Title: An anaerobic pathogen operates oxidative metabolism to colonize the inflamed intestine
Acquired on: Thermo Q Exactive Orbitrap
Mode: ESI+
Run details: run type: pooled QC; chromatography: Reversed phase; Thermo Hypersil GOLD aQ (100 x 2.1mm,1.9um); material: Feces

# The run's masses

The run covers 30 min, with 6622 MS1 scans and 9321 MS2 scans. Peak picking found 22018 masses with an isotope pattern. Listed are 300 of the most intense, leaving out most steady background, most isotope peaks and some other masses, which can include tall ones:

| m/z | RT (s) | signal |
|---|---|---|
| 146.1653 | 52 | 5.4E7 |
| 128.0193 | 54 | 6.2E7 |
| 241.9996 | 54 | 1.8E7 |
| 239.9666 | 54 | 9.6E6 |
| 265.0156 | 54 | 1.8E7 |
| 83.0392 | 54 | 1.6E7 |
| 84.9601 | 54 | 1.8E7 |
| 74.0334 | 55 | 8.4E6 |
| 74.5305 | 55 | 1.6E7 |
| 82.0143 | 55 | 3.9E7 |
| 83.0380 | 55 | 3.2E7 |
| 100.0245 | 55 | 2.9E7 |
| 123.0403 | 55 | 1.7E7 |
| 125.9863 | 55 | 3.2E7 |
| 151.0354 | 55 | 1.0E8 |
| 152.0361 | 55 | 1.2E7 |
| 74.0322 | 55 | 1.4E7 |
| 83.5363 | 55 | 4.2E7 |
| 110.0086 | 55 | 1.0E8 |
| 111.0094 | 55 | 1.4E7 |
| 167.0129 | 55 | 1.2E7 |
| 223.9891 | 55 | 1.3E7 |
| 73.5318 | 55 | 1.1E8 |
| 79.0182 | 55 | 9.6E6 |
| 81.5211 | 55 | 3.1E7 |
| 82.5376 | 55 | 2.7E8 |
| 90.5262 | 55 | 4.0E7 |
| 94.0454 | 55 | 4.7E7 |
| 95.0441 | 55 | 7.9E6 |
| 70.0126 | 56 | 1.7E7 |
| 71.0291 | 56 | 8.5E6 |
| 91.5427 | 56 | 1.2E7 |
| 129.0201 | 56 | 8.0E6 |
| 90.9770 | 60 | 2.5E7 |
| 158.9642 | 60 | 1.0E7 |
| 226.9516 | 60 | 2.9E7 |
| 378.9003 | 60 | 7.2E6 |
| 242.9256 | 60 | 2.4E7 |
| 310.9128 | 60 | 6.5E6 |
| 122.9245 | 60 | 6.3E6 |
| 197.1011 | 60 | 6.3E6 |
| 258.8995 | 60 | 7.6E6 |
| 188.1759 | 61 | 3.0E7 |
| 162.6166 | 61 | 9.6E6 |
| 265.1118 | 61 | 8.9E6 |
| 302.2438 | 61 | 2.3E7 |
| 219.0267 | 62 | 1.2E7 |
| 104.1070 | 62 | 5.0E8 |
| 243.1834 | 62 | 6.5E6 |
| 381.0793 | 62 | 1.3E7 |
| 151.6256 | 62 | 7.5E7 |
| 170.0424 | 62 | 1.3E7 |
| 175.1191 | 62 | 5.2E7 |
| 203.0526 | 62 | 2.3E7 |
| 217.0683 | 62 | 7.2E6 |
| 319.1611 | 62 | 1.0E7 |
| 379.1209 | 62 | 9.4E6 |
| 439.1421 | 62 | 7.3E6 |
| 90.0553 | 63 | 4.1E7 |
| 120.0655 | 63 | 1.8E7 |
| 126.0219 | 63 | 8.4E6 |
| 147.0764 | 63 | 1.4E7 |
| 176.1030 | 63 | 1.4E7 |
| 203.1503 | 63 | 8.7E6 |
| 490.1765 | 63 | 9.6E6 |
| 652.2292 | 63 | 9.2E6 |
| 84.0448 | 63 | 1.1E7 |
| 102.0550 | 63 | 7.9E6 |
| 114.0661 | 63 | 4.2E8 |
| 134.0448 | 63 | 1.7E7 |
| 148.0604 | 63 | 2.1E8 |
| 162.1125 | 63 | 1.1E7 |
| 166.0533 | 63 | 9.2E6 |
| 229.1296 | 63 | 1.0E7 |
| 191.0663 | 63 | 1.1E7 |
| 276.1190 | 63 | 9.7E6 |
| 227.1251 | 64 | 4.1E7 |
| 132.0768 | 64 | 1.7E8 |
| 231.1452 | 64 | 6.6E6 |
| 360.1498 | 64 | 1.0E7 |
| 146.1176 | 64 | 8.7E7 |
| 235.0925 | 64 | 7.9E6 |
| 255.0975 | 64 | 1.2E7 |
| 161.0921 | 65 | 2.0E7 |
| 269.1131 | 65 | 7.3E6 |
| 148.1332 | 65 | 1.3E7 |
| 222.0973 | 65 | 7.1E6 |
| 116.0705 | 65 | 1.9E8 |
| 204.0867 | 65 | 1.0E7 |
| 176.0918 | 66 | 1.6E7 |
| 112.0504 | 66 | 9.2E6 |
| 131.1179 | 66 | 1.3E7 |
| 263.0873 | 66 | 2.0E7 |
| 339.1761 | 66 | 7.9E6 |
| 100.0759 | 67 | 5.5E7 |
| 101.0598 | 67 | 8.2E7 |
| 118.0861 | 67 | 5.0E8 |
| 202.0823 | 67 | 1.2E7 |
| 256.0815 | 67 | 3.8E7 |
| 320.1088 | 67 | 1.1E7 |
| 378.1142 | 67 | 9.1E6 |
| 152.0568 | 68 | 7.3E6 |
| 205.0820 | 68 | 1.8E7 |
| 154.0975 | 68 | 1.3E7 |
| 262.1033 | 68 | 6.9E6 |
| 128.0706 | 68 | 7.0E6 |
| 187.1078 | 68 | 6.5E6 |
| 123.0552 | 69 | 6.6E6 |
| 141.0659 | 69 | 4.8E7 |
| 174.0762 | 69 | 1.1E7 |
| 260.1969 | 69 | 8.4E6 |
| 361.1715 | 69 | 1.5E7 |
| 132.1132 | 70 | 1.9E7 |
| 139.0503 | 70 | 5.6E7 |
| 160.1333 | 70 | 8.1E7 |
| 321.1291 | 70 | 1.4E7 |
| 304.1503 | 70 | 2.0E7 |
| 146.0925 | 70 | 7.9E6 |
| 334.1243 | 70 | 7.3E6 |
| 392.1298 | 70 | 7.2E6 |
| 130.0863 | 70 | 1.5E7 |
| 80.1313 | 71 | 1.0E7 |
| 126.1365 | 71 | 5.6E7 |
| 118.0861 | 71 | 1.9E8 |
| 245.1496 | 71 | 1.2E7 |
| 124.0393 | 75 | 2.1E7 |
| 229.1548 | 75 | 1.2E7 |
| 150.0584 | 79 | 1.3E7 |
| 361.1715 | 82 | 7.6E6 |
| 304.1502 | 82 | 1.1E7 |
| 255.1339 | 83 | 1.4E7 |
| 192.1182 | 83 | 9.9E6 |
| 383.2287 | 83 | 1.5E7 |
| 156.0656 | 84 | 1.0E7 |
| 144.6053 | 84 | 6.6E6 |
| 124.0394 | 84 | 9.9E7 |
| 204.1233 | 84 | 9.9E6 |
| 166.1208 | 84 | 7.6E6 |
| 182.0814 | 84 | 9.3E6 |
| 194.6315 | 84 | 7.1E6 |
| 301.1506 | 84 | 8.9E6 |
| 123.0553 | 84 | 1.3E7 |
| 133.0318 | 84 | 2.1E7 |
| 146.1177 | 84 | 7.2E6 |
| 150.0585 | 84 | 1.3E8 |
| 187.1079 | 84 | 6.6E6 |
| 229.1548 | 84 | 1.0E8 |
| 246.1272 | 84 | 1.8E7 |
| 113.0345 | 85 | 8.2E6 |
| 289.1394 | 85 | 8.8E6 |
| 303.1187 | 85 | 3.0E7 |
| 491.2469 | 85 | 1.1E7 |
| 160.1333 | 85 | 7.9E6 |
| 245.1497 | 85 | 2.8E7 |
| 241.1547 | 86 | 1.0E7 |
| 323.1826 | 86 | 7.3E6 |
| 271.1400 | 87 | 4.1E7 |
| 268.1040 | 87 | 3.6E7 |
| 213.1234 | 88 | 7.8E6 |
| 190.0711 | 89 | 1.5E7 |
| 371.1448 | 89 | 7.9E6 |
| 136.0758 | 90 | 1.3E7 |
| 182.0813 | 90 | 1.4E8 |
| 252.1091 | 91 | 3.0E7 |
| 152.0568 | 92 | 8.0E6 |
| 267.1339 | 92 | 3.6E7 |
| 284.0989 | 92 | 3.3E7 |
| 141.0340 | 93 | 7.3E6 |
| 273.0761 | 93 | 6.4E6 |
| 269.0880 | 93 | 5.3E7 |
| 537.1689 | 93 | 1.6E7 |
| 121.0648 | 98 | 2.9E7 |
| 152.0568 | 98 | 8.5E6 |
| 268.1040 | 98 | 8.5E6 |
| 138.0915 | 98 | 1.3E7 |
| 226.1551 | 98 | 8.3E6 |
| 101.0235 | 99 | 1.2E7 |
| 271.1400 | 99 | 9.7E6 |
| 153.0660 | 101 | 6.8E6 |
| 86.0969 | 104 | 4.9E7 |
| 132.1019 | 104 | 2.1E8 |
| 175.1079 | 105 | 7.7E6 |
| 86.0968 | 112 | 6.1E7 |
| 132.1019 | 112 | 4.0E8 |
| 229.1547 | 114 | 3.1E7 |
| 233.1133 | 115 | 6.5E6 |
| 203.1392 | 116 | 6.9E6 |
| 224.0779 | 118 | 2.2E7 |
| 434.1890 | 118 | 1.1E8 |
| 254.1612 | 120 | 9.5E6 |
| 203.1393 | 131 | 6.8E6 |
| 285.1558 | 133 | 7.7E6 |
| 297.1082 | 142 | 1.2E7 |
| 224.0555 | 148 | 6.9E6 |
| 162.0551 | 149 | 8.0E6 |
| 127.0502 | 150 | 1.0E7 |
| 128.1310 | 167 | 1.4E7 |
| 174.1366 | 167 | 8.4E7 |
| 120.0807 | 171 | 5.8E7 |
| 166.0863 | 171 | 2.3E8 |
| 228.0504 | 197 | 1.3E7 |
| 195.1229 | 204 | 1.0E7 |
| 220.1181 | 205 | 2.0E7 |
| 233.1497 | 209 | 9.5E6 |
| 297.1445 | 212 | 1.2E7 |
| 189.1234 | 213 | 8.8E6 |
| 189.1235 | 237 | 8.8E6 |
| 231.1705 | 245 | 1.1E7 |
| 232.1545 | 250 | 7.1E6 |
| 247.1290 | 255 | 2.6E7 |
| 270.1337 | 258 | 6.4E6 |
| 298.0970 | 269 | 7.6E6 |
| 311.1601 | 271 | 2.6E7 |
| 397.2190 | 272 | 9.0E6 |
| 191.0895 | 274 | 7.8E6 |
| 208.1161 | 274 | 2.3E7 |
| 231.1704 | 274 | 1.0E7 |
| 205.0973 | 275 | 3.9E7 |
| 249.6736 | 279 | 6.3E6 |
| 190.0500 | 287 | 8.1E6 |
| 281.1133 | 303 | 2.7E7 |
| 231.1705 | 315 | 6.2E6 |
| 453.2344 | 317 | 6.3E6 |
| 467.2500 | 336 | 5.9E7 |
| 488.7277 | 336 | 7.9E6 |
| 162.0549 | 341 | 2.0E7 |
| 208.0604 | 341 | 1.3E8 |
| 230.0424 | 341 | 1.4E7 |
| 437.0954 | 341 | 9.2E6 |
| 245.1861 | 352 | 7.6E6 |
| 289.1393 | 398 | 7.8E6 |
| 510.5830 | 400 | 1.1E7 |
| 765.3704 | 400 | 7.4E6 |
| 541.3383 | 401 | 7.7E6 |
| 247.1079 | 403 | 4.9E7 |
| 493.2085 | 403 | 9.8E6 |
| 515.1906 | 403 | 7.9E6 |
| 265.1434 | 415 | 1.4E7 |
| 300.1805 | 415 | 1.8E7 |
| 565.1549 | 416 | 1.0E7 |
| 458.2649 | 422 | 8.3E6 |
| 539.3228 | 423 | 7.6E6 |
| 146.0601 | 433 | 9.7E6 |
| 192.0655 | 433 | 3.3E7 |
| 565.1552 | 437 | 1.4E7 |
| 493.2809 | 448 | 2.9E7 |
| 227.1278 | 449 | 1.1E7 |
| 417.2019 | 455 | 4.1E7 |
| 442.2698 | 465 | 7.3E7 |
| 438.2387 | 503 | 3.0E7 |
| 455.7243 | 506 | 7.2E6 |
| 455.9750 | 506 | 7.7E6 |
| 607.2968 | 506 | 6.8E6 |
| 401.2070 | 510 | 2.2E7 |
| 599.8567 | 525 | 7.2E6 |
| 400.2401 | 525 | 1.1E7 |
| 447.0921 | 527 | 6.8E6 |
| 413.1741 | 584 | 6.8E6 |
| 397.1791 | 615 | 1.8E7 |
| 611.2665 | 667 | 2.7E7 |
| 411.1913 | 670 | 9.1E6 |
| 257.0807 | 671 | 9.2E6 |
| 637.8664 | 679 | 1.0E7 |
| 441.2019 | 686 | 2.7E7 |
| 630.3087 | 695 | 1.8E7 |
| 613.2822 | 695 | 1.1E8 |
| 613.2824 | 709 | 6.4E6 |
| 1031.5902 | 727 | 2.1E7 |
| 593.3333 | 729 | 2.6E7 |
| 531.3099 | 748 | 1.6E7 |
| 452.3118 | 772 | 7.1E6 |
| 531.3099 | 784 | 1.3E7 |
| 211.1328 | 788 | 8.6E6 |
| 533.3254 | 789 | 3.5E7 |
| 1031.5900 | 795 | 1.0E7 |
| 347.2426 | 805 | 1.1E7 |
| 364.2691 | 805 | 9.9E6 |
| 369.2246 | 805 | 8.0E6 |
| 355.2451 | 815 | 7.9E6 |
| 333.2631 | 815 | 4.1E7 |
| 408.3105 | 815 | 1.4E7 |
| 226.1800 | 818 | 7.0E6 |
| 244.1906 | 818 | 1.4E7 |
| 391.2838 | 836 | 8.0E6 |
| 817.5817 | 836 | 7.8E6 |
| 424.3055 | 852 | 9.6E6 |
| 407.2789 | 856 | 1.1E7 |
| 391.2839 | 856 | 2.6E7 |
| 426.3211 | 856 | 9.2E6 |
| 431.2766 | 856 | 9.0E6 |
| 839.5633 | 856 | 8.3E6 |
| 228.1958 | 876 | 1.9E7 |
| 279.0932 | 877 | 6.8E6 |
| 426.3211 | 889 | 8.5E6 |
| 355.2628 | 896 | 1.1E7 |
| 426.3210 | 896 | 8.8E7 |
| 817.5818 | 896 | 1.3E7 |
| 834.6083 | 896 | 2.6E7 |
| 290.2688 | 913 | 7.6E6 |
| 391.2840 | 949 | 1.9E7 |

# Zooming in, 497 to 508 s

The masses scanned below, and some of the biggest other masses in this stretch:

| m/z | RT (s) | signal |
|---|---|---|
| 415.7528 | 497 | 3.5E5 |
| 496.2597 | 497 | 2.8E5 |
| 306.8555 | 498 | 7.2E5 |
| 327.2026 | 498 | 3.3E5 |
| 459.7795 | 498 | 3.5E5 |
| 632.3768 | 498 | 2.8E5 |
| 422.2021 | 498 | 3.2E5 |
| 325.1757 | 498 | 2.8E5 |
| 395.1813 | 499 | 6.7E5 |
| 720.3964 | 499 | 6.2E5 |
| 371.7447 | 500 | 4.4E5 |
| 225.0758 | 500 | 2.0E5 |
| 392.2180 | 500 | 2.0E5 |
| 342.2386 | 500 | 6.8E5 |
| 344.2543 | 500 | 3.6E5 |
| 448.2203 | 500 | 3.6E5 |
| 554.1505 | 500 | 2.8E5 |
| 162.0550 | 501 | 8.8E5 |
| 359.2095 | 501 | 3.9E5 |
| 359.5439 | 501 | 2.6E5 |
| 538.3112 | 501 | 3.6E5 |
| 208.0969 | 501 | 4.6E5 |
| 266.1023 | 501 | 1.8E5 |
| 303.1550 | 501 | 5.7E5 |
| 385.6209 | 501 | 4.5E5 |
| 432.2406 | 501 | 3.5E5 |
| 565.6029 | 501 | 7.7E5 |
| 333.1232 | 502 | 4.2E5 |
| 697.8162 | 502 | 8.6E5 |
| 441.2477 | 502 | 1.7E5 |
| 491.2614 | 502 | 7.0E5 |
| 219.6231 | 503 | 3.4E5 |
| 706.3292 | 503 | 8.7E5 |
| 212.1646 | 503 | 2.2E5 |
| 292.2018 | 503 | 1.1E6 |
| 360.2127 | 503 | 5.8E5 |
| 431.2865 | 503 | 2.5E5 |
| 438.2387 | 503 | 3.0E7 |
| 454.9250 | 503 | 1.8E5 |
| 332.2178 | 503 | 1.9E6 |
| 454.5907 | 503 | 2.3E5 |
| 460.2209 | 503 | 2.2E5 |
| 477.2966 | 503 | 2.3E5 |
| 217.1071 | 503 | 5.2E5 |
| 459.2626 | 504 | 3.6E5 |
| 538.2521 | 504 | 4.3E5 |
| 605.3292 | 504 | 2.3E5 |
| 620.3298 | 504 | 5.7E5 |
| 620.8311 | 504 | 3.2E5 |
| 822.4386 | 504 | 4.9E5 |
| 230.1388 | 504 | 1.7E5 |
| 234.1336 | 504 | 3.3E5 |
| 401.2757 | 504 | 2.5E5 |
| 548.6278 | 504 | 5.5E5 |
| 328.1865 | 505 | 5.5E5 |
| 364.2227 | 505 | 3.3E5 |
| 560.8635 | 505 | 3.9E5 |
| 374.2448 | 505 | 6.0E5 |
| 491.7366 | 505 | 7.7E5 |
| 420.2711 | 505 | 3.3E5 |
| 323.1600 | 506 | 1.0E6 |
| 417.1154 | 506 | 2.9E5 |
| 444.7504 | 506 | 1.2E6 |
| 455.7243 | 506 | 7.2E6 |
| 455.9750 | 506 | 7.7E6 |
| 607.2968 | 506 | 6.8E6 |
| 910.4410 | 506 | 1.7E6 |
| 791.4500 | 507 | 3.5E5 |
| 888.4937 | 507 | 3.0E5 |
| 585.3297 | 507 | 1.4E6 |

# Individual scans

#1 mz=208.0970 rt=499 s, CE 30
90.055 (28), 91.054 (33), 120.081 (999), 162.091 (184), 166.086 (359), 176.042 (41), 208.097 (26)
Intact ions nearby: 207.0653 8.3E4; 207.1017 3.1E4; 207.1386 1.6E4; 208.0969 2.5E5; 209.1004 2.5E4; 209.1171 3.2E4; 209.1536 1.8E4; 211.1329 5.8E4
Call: C11H13NO3, seen as [M+H]+. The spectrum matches N-acetylphenylalanine, CC(=O)NC(Cc1ccccc1)C(=O)O (MSI level 2).
Fragment ions:
208.097 precursor
166.086 C9H12NO2+
162.091 C10H12NO+
120.081 C8H10N+ phenylalanine immonium

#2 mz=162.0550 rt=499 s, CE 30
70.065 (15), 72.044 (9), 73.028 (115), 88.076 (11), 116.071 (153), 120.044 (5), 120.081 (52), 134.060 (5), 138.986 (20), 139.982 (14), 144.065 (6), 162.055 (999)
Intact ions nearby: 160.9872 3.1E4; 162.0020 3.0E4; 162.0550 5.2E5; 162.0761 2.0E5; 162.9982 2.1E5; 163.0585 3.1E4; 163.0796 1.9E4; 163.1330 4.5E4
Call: Ion formula C9H8NO2+; adduct and structure open.

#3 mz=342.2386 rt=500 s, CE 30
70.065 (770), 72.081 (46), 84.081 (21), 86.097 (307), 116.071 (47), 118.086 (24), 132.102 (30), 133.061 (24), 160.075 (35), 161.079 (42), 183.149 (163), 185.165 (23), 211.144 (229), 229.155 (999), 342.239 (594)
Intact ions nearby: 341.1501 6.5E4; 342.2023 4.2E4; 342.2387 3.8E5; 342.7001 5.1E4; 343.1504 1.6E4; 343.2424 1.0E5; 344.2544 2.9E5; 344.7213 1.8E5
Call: [M+H]+, C17H31N3O4, CCC(C)C(N)C(=O)N1CCCC1C(=O)NC(C(=O)O)C(C)CC, diprotin A [level 2] A positional isomer or stereoisomer could give the same spectrum.
Fragment ions:
342.239 precursor
229.155 C11H21N2O3+
211.144 C11H19N2O2+
183.149 C10H19N2O+
132.102 C6H14NO2+
118.086 C5H12NO2+
116.071 C5H10NO2+
86.097 C5H12N+
84.081 C5H10N+
72.081 C4H10N+
70.065 C4H8N+

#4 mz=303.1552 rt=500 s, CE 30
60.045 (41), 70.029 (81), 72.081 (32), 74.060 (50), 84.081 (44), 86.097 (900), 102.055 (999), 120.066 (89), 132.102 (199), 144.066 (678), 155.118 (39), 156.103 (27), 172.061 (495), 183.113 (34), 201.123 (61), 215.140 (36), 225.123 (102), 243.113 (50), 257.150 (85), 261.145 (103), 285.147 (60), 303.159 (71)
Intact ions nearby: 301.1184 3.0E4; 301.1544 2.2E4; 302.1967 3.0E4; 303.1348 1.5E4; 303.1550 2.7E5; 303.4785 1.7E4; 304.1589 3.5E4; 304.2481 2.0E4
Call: Ion C13H23N2O6+, likely [M+H]+ of C13H22N2O6; structure open. (p = 0.88).
Fragment ions:
303.159 precursor
261.145 C11H21N2O5+
257.150 C12H21N2O4+
225.123 C11H17N2O3+
201.123 C9H17N2O3+
172.061 C7H10NO4+
144.066 C6H10NO3+
132.102 C6H14NO2+
120.066 C4H10NO3+
102.055 C4H8NO2+
86.097 C5H12N+
84.081 C5H10N+
74.060 C3H8NO+
70.029 C3H4NO+
60.045 C2H6NO+

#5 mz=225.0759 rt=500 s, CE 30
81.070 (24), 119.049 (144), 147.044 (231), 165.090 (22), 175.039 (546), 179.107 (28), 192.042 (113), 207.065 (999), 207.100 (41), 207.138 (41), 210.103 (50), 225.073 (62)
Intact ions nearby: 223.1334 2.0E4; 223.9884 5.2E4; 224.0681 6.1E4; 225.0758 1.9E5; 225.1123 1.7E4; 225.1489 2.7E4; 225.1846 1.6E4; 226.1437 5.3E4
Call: [M+H]+, C11H12O5, COc1cc(C=CC(=O)O)cc(OC)c1O, Sinapic acid [level 2] Isomers are not excluded.
Fragment ions:
207.065 C11H11O4+
192.042 C10H8O4+•
175.039 C10H7O3+
147.044 C9H7O2+ coumaroyl acylium
119.049 C8H7O+

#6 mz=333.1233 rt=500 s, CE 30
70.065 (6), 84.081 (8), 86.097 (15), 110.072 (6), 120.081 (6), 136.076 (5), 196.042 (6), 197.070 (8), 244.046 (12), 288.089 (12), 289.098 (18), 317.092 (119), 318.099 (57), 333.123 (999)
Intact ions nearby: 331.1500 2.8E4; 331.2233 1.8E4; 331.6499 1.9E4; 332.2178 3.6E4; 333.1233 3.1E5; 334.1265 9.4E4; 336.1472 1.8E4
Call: Ion formula C20H17N2O3+; adduct and structure open. (p = 0.96).
Fragment ions:
333.123 precursor
318.099 C19H14N2O3+•
317.092 C19H13N2O3+
289.098 C18H13N2O2+
288.089 C18H12N2O2+•
197.070 C12H9N2O+
136.076 C8H10NO+
120.081 C8H10N+
70.065 C4H8N+

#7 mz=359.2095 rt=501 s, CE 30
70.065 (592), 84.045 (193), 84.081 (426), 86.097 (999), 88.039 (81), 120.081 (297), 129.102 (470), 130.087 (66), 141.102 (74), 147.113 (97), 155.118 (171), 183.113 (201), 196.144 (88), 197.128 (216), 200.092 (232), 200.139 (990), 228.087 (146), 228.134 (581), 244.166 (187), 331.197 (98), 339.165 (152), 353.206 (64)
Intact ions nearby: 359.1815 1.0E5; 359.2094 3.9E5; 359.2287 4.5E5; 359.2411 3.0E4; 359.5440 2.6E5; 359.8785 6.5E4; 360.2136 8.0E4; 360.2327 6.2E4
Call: Fragments with one fitting formula: 155.118 C8H15N2O+, 147.113 C6H15N2O2+, 141.102 C7H13N2O+, 129.102 C6H13N2O+, 120.081 C8H10N+, 88.039 C3H6NO2+, 86.097 C5H12N+, 84.081 C5H10N+, 84.045 C4H6NO+, 70.065 C4H8N+. Often a marker: 120.081 (phenylalanine immonium), 86.097 (leucine or isoleucine immonium), 84.081 (lysine or pipecolate immonium); isomers are possible. The spectrum may be mixed.

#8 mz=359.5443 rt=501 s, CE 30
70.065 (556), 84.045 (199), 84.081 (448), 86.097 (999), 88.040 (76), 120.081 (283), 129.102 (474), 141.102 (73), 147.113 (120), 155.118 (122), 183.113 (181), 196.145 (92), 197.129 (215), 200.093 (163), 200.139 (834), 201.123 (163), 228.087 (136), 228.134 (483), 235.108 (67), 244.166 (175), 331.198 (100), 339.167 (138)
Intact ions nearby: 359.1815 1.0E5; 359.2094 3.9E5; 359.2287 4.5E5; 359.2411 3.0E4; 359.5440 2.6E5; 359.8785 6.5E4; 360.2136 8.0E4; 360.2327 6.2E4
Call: Fragments with one fitting formula: 155.118 C8H15N2O+, 147.113 C6H15N2O2+, 141.102 C7H13N2O+, 129.102 C6H13N2O+, 120.081 C8H10N+, 88.040 C3H6NO2+, 86.097 C5H12N+, 84.081 C5H10N+, 84.045 C4H6NO+, 70.065 C4H8N+. Often a marker: 120.081 (phenylalanine immonium), 86.097 (leucine or isoleucine immonium), 84.081 (lysine or pipecolate immonium); isomers are possible. The spectrum may be mixed.

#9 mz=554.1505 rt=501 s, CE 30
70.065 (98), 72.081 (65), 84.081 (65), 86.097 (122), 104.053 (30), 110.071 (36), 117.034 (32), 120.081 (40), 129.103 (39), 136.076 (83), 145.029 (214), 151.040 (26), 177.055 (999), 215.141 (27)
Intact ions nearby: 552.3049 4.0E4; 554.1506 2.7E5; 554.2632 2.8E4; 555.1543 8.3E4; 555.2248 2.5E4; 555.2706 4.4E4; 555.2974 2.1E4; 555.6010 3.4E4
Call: Ion C24H28NO14+, likely [M+NH4]+ of C24H24O14; structure open. (p = 0.73).
Fragment ions:
177.055 C10H9O3+
145.029 C9H5O2+
Ranked candidates for C24H24O14 [M+NH4]+:
COc1cc(C=CC(=O)OC(C(O)C(=O)O)C(O)C(OC(=O)c2ccc(O)c(OC)c2)C(=O)O)ccc1O (in silico), p=0.07
COc1cc(C=CC(=O)OC(C(=O)O)C(O)C(O)C(OC(=O)c2ccc(O)c(OC)c2)C(=O)O)ccc1O (in silico), p=0.06
other, p=0.87

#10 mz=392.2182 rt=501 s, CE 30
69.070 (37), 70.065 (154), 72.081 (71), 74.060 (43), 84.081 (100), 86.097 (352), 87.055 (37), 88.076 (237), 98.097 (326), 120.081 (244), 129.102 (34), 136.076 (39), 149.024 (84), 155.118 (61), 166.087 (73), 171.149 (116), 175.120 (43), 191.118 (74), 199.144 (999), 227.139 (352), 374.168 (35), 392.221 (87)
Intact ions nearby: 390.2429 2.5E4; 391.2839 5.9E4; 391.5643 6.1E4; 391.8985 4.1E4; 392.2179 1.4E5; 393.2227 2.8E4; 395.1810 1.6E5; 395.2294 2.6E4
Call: Tentative composition C20H30N3O5+. (p = 0.62).
Fragment ions:
392.221 precursor
227.139 C11H19N2O3+
199.144 C10H19N2O2+
191.118 C11H15N2O+
171.149 C9H19N2O+
166.087 C9H12NO2+
155.118 C8H15N2O+
149.024 C8H5O3+
120.081 C8H10N+
98.097 C6H12N+
88.076 C4H10NO+
86.097 C5H12N+
84.081 C5H10N+
74.060 C3H8NO+
72.081 C4H10N+
70.065 C4H8N+

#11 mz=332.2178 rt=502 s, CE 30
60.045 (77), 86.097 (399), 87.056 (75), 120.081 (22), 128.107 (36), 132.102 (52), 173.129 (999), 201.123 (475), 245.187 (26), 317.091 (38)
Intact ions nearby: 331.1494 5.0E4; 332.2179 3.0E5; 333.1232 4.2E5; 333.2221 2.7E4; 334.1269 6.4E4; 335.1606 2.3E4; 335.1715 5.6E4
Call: Ion C15H30N3O5+, likely [M+H]+ of C15H29N3O5; structure open. (p = 1.00). Likely class: Carboxylic acids and derivatives.
Fragment ions:
201.123 C9H17N2O3+
173.129 C8H17N2O2+
132.102 C6H14NO2+
87.056 C3H7N2O+
86.097 C5H12N+
60.045 C2H6NO+
Ranked candidates for C15H29N3O5 [M+H]+:
Ser-Ile-Ile, CCC(C)C(NC(=O)C(NC(=O)C(N)CO)C(C)CC)C(=O)O, p=0.16
Ser-Ile-Leu, CCC(C)C(NC(=O)C(N)CO)C(=O)NC(CC(C)C)C(=O)O, p=0.10
Ser-Leu-Leu, CC(C)CC(NC(=O)C(CC(C)C)NC(=O)C(N)CO)C(=O)O, p=0.04
Ser-Leu-Ile, CCC(C)C(NC(=O)C(CC(C)C)NC(=O)C(N)CO)C(=O)O, p=0.04
other, p=0.66

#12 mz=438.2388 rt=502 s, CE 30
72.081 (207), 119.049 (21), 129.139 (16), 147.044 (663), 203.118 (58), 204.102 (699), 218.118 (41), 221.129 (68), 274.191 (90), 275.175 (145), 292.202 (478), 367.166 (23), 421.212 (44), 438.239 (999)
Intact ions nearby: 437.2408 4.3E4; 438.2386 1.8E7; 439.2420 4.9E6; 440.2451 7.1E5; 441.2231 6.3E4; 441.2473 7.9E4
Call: [M+H]+ of C25H31N3O4. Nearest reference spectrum Dicoumaroyl Spermidine, O=C(C=Cc1ccc(O)cc1)NCCCCNCCCNC(=O)C=Cc1ccc(O)cc1; the fit is partial, so an isomer is as likely.
Fragment ions:
438.239 precursor
421.212 C25H29N2O4+
292.202 C16H26N3O2+
275.175 C16H23N2O2+
274.191 C16H24N3O+
221.129 C12H17N2O2+
204.102 C12H14NO2+
203.118 C12H15N2O+
147.044 C9H7O2+
129.139 C7H17N2+
119.049 C8H7O+
72.081 C4H10N+

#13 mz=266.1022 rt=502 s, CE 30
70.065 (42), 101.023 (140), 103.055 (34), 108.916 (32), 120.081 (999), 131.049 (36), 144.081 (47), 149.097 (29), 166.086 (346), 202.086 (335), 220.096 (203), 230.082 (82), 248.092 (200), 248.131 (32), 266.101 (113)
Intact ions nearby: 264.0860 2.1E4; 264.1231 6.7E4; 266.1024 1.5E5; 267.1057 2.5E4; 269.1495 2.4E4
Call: Likely N-succinyl-phenylalanine, O=C(O)CCC(=O)NC(Cc1ccccc1)C(=O)O (C13H15NO5, [M+H]+). (p = 0.74).
Fragment ions:
266.101 precursor
248.092 C13H14NO4+
230.082 C13H12NO3+
220.096 C12H14NO3+
202.086 C12H12NO2+
166.086 C9H12NO2+ from *NC(Cc1ccccc1)C(=O)O
144.081 C10H10N+
120.081 C8H10N+ phenylalanine immonium
101.023 C4H5O3+ from *C(=O)CCC(=O)O
70.065 C4H8N+
Ranked candidates for C13H15NO5 [M+H]+:
N-succinyl-phenylalanine, O=C(O)CCC(=O)NC(Cc1ccccc1)C(=O)O, p=0.74
other, p=0.26

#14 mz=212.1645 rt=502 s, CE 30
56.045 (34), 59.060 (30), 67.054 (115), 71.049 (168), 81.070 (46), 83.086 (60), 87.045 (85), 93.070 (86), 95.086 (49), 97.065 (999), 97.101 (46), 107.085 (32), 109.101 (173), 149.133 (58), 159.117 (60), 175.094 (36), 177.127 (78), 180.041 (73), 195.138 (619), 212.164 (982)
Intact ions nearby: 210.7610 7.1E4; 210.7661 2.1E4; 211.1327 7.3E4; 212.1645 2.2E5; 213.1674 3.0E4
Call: Ion formula C12H22NO2+; adduct and structure open. (p = 1.00).
Fragment ions:
212.164 precursor
195.138 C12H19O2+
177.127 C12H17O+
159.117 C12H15+
149.133 C11H17+
109.101 C8H13+
97.101 C7H13+
97.065 C6H9O+
95.086 C7H11+
93.070 C7H9+
87.045 C4H7O2+
83.086 C6H11+
81.070 C6H9+
71.049 C4H7O+
67.054 C5H7+

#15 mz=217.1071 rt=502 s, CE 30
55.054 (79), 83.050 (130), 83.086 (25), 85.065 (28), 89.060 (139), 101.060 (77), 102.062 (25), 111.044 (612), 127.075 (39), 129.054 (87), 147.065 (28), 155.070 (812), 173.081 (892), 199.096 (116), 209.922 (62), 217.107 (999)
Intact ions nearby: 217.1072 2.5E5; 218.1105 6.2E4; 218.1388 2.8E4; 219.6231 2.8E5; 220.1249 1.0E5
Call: Ion formula C10H17O5+; adduct and structure open. (p = 0.99).
Fragment ions:
217.107 precursor
199.096 C10H15O4+
173.081 C8H13O4+
155.070 C8H11O3+
129.054 C6H9O3+
127.075 C7H11O2+
111.044 C6H7O2+
101.060 C5H9O2+
89.060 C4H9O2+
83.050 C5H7O+
55.054 C4H7+

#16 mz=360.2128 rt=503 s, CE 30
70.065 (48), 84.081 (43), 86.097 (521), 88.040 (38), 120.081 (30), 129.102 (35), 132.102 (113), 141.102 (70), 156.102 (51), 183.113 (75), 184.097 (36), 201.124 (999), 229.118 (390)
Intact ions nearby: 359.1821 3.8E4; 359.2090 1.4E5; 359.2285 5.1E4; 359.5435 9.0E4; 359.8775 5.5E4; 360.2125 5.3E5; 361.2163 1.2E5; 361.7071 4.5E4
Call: Ion C16H30N3O6+, likely [M+H]+ of C16H29N3O6; structure open. (p = 0.99).
Fragment ions:
229.118 C10H17N2O4+
201.124 C9H17N2O3+
183.113 C9H15N2O2+
156.102 C8H14NO2+
141.102 C7H13N2O+
132.102 C6H14NO2+
86.097 C5H12N+
84.081 C5H10N+
70.065 C4H8N+
Ranked candidates for C16H29N3O6 [M+H]+:
Asp-Ile-Ile, CCC(C)C(NC(=O)C(NC(=O)C(N)CC(=O)O)C(C)CC)C(=O)O, p=0.11
Asp-Leu-Ile, CCC(C)C(NC(=O)C(CC(C)C)NC(=O)C(N)CC(=O)O)C(=O)O, p=0.08
Asp-Leu-Leu, CC(C)CC(NC(=O)C(CC(C)C)NC(=O)C(N)CC(=O)O)C(=O)O, p=0.07
Asp-Ile-Leu, CCC(C)C(NC(=O)C(N)CC(=O)O)C(=O)NC(CC(C)C)C(=O)O, p=0.07
other, p=0.67

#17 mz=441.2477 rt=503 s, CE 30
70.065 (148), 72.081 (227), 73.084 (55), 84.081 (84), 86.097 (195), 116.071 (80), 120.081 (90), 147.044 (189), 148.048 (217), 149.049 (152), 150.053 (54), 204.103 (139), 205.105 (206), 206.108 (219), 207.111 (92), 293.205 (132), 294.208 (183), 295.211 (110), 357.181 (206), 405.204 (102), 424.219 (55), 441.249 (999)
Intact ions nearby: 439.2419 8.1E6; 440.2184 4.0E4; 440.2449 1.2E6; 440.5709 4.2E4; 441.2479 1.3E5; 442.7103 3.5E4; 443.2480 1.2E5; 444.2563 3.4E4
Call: Fragments with one fitting formula: 120.081 C8H10N+, 116.071 C5H10NO2+, 86.097 C5H12N+, 84.081 C5H10N+, 72.081 C4H10N+, 70.065 C4H8N+. Often a marker: 120.081 (phenylalanine immonium), 86.097 (leucine or isoleucine immonium), 84.081 (lysine or pipecolate immonium); isomers are possible.

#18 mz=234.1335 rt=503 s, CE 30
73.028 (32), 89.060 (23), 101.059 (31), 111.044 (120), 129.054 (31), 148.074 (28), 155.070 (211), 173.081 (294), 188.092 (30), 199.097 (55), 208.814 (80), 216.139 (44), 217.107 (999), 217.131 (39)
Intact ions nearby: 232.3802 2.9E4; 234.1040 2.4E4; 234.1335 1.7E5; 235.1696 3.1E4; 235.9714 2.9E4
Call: Ion formula C10H20NO5+; adduct and structure open. (p = 1.00).
Fragment ions:
217.107 C10H17O5+
199.097 C10H15O4+
173.081 C8H13O4+
155.070 C8H11O3+
111.044 C6H7O2+

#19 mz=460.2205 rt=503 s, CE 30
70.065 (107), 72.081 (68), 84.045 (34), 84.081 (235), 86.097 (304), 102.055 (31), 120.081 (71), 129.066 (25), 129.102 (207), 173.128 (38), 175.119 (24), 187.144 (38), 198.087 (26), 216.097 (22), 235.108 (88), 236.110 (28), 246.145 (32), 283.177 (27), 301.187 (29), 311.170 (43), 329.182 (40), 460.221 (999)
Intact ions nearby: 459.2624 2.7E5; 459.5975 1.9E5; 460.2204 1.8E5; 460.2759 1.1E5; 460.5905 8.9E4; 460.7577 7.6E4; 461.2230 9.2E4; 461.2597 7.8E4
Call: Appears at about the same time as scan 12, and together they fit one molecule, C25H31N3O4, as [M+H]+ there and [M+Na]+ here. Tentatively Dicoumaroyl Spermidine, O=C(C=Cc1ccc(O)cc1)NCCCCNCCCNC(=O)C=Cc1ccc(O)cc1 or a related isomer (C25H31N3O4, [M+Na]+). This ion alone may not settle the call. (p = 0.60) The spectrum may be mixed.
Fragment ions:
460.221 precursor
246.145 C10H20N3O4+
235.108 C12H15N2O3+
216.097 C8H14N3O4+
198.087 C8H12N3O3+
187.144 C9H19N2O2+
173.128 C8H17N2O2+
129.102 C6H13N2O+
129.066 C5H9N2O2+
120.081 C8H10N+
102.055 C4H8NO2+
86.097 C5H12N+
84.081 C5H10N+
84.045 C4H6NO+
72.081 C4H10N+
70.065 C4H8N+

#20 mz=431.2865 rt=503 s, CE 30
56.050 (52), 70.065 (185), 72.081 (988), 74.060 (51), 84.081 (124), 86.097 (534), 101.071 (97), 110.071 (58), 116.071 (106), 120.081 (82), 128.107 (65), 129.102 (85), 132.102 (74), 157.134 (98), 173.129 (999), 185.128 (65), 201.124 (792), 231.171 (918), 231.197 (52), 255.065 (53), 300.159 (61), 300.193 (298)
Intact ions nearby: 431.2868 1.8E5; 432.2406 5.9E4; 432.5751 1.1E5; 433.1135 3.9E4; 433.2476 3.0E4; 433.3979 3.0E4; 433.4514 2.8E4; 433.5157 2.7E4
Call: Ion C20H39N4O6+, likely [M+H]+ of C20H38N4O6; structure open. (p = 0.97).
Fragment ions:
300.193 C14H26N3O4+
231.197 C13H27O3+
231.171 C11H23N2O3+
201.124 C9H17N2O3+
185.128 C9H17N2O2+
173.129 C8H17N2O2+
157.134 C8H17N2O+
132.102 C6H14NO2+
129.102 C6H13N2O+
128.107 C7H14NO+
120.081 C8H10N+
116.071 C5H10NO2+
110.071 C5H8N3+
101.071 C4H9N2O+
86.097 C5H12N+
84.081 C5H10N+
74.060 C3H8NO+
72.081 C4H10N+
70.065 C4H8N+
56.050 C3H6N+

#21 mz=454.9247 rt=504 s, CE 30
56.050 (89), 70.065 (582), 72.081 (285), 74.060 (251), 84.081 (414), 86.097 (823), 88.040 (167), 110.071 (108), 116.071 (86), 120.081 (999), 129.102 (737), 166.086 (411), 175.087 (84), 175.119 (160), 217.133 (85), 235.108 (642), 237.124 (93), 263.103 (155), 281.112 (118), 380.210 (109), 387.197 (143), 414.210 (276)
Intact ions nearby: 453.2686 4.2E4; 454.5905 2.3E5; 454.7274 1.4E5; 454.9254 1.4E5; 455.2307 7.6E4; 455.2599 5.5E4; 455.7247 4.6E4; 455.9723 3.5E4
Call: Fragments with one fitting formula: 129.102 C6H13N2O+, 120.081 C8H10N+, 116.071 C5H10NO2+, 110.071 C5H8N3+, 88.040 C3H6NO2+, 86.097 C5H12N+, 84.081 C5H10N+, 74.060 C3H8NO+, 72.081 C4H10N+, 70.065 C4H8N+, 56.050 C3H6N+. Often a marker: 120.081 (phenylalanine immonium), 86.097 (leucine or isoleucine immonium), 84.081 (lysine or pipecolate immonium); isomers are possible. The spectrum may be mixed.

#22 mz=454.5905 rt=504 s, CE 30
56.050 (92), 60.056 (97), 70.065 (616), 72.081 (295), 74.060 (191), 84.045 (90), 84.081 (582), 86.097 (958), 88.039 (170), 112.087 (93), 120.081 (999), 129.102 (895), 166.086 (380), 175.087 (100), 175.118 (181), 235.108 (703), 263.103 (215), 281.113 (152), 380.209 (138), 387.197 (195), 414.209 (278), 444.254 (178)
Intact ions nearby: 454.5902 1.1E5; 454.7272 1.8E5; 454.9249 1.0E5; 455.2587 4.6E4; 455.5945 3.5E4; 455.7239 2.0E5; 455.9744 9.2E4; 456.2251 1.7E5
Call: Fragments with one fitting formula: 129.102 C6H13N2O+, 120.081 C8H10N+, 112.087 C5H10N3+, 88.039 C3H6NO2+, 86.097 C5H12N+, 84.081 C5H10N+, 84.045 C4H6NO+, 74.060 C3H8NO+, 72.081 C4H10N+, 70.065 C4H8N+, 56.050 C3H6N+. Often a marker: 120.081 (phenylalanine immonium), 86.097 (leucine or isoleucine immonium), 84.081 (lysine or pipecolate immonium); isomers are possible. The spectrum may be mixed.

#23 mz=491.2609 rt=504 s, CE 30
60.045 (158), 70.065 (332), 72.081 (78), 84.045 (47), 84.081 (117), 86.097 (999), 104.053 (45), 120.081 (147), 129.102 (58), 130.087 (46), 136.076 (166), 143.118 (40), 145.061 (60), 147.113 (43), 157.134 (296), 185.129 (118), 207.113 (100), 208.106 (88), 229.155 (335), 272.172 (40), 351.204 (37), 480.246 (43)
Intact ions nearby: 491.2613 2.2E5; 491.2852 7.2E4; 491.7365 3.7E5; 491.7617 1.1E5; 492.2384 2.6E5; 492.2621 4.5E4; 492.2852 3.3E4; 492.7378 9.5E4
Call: Fragments with one fitting formula: 157.134 C8H17N2O+, 145.061 C5H9N2O3+, 136.076 C8H10NO+, 129.102 C6H13N2O+, 120.081 C8H10N+, 86.097 C5H12N+, 84.081 C5H10N+, 72.081 C4H10N+, 70.065 C4H8N+, 60.045 C2H6NO+. Often a marker: 136.076 (tyrosine immonium), 86.097 (leucine or isoleucine immonium), 70.065 (proline immonium); isomers are possible. Candidate ion formulas, none certain: C22H39N2O10+, score 0.16. The spectrum may be mixed.

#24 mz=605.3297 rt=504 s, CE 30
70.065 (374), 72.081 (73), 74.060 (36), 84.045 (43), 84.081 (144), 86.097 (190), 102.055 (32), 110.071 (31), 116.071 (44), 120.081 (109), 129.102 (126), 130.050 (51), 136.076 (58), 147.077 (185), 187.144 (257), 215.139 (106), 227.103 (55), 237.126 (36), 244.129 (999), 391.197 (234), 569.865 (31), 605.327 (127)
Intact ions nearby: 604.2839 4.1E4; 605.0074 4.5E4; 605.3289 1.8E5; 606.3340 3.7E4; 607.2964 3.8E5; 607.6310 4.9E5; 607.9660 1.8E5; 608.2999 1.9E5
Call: Ion C29H45N6O8+, likely [M+H]+ of C29H44N6O8; structure open. (p = 0.94).
Fragment ions:
605.327 precursor
391.197 C19H27N4O5+
244.129 C10H18N3O4+
215.139 C10H19N2O3+
187.144 C9H19N2O2+
147.077 C5H11N2O3+
136.076 C8H10NO+
130.050 C5H8NO3+
129.102 C6H13N2O+
120.081 C8H10N+
116.071 C5H10NO2+
86.097 C5H12N+
84.081 C5H10N+
84.045 C4H6NO+
72.081 C4H10N+
70.065 C4H8N+

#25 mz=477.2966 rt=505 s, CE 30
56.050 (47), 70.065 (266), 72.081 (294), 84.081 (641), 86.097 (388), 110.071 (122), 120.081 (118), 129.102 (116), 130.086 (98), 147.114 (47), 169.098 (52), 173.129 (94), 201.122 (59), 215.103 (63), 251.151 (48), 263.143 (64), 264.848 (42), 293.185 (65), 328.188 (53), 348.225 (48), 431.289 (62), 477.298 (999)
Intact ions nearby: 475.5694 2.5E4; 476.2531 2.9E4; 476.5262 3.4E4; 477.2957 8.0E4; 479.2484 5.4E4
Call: Candidate ion formulas, none certain: C26H41N2O6+, score 0.60. If right, neutral C26H40N2O6, [M+H]+. If C26H41N2O6+: assigned ions: 293.185 C16H25N2O3+, 215.103 C9H15N2O4+, 173.129 C8H17N2O2+, 147.114 C6H15N2O2+, 130.086 C6H12NO2+, 129.102 C6H13N2O+, 120.081 C8H10N+, 86.097 C5H12N+, 84.081 C5H10N+, 72.081 C4H10N+, 70.065 C4H8N+, 56.050 C3H6N+.

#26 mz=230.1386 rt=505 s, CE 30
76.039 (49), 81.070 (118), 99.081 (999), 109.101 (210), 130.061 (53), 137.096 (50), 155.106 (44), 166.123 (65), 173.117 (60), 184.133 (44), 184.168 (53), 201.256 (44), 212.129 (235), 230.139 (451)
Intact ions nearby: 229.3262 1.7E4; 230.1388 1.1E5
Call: Ion formula C11H20NO4+; adduct and structure open. (p = 1.00). Likely class: Carboxylic acids and derivatives.
Fragment ions:
230.139 precursor
212.129 C11H18NO3+
184.133 C10H18NO2+
173.117 C9H17O3+
166.123 C10H16NO+
155.106 C9H15O2+
137.096 C9H13O+
109.101 C8H13+
99.081 C6H11O+
81.070 C6H9+
76.039 C2H6NO2+

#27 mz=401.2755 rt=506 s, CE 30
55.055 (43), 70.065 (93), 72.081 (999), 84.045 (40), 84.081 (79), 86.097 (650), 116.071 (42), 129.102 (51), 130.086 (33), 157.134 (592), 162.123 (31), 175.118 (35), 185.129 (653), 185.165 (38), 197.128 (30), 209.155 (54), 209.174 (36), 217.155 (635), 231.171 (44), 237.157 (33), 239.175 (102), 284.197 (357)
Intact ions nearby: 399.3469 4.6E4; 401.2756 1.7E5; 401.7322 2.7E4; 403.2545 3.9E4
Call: Ion C19H37N4O5+, likely [M+H]+ of C19H36N4O5; structure open. (p = 0.98).
Fragment ions:
284.197 C14H26N3O3+
239.175 C13H23N2O2+
231.171 C11H23N2O3+
217.155 C10H21N2O3+
209.155 C13H21O2+
185.129 C9H17N2O2+
157.134 C8H17N2O+
129.102 C6H13N2O+
116.071 C5H10NO2+
86.097 C5H12N+
84.081 C5H10N+
72.081 C4H10N+
70.065 C4H8N+
55.055 C4H7+
Ranked candidates for C19H36N4O5 [M+H]+:
CCC(C)C(NC(=O)C(C)N)C(=O)NC(C(=O)NC(C(=O)O)C(C)C)C(C)C, p=0.29
CC(C)CC(NC(=O)C(C)N)C(=O)NC(C(=O)NC(C(=O)O)C(C)C)C(C)C (in silico), p=0.03
other, p=0.68

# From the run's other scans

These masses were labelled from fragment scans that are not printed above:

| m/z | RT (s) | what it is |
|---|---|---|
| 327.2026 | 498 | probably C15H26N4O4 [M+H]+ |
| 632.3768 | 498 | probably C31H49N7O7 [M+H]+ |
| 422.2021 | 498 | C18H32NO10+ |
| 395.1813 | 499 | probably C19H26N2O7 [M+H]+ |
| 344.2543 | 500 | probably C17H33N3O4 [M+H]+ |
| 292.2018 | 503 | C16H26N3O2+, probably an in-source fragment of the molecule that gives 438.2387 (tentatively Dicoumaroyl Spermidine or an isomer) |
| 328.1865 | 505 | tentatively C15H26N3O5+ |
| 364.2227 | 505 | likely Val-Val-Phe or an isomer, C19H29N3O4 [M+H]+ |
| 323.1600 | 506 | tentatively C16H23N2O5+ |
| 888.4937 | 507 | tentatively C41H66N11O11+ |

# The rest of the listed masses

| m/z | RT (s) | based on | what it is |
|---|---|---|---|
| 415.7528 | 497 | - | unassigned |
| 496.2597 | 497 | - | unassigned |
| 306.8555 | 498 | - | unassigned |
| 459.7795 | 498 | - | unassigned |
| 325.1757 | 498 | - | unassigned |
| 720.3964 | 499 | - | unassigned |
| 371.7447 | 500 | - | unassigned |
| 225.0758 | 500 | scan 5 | putatively Sinapic acid, C11H12O5 [M+H]+ |
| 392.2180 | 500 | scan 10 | tentatively C20H30N3O5+ |
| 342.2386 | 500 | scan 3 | putatively diprotin A or an isomer, C17H31N3O4 [M+H]+ |
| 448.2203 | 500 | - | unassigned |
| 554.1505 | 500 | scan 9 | probably C24H24O14 [M+NH4]+ |
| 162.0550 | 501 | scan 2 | probably C9H8NO2+ |
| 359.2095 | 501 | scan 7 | unassigned |
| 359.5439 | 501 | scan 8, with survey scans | probably an isotope peak of 359.2095 |
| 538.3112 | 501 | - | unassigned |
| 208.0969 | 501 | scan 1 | putatively N-acetylphenylalanine, C11H13NO3 [M+H]+ |
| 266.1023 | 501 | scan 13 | likely N-succinyl-phenylalanine, C13H15NO5 [M+H]+ |
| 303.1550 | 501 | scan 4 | probably C13H22N2O6 [M+H]+ |
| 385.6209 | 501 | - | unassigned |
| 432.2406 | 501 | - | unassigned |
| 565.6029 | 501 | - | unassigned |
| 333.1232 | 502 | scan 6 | C20H17N2O3+ |
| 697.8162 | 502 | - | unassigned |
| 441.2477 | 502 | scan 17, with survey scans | probably an isotope peak of 438.2387 |
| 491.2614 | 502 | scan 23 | unassigned |
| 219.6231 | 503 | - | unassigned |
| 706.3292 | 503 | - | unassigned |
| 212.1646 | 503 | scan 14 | C12H22NO2+ |
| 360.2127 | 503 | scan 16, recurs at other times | probably C16H29N3O6 [M+H]+ (perhaps background, or a peak's tail) |
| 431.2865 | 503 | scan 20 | probably C20H38N4O6 [M+H]+ |
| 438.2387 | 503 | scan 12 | tentatively Dicoumaroyl Spermidine or an isomer, C25H31N3O4 [M+H]+ |
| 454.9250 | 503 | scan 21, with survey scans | probably an isotope peak of 454.5907 |
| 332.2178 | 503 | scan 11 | probably C15H29N3O5 [M+H]+ |
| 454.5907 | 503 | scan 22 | unassigned |
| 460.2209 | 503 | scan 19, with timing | probably [M+Na]+ of the molecule that gives 438.2387 (tentatively Dicoumaroyl Spermidine or an isomer) |
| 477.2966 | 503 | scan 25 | unassigned |
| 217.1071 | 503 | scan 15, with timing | C10H17O5+, probably an in-source fragment of the molecule that gives 234.1336 (C10H20NO5+) |
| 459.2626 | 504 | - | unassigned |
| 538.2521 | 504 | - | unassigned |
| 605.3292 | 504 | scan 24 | probably C29H44N6O8 [M+H]+ |
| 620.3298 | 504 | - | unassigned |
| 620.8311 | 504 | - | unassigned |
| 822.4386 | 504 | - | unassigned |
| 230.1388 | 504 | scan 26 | C11H20NO4+ |
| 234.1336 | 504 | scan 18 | C10H20NO5+ |
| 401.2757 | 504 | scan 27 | probably C19H36N4O5 [M+H]+ |
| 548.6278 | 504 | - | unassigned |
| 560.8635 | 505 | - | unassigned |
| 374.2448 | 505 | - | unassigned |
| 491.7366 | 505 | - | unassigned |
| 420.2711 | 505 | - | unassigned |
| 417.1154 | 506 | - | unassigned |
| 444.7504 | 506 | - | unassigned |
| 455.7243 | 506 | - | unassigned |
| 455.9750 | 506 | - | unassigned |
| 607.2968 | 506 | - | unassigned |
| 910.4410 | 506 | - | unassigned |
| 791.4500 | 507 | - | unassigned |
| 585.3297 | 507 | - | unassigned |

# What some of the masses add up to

- At 503 s, 3 masses probably come from one molecule, tentatively Dicoumaroyl Spermidine or an isomer (C25H31N3O4): 438.2387 [M+H]+, 460.2209 [M+Na]+ and 292.2018 fragment.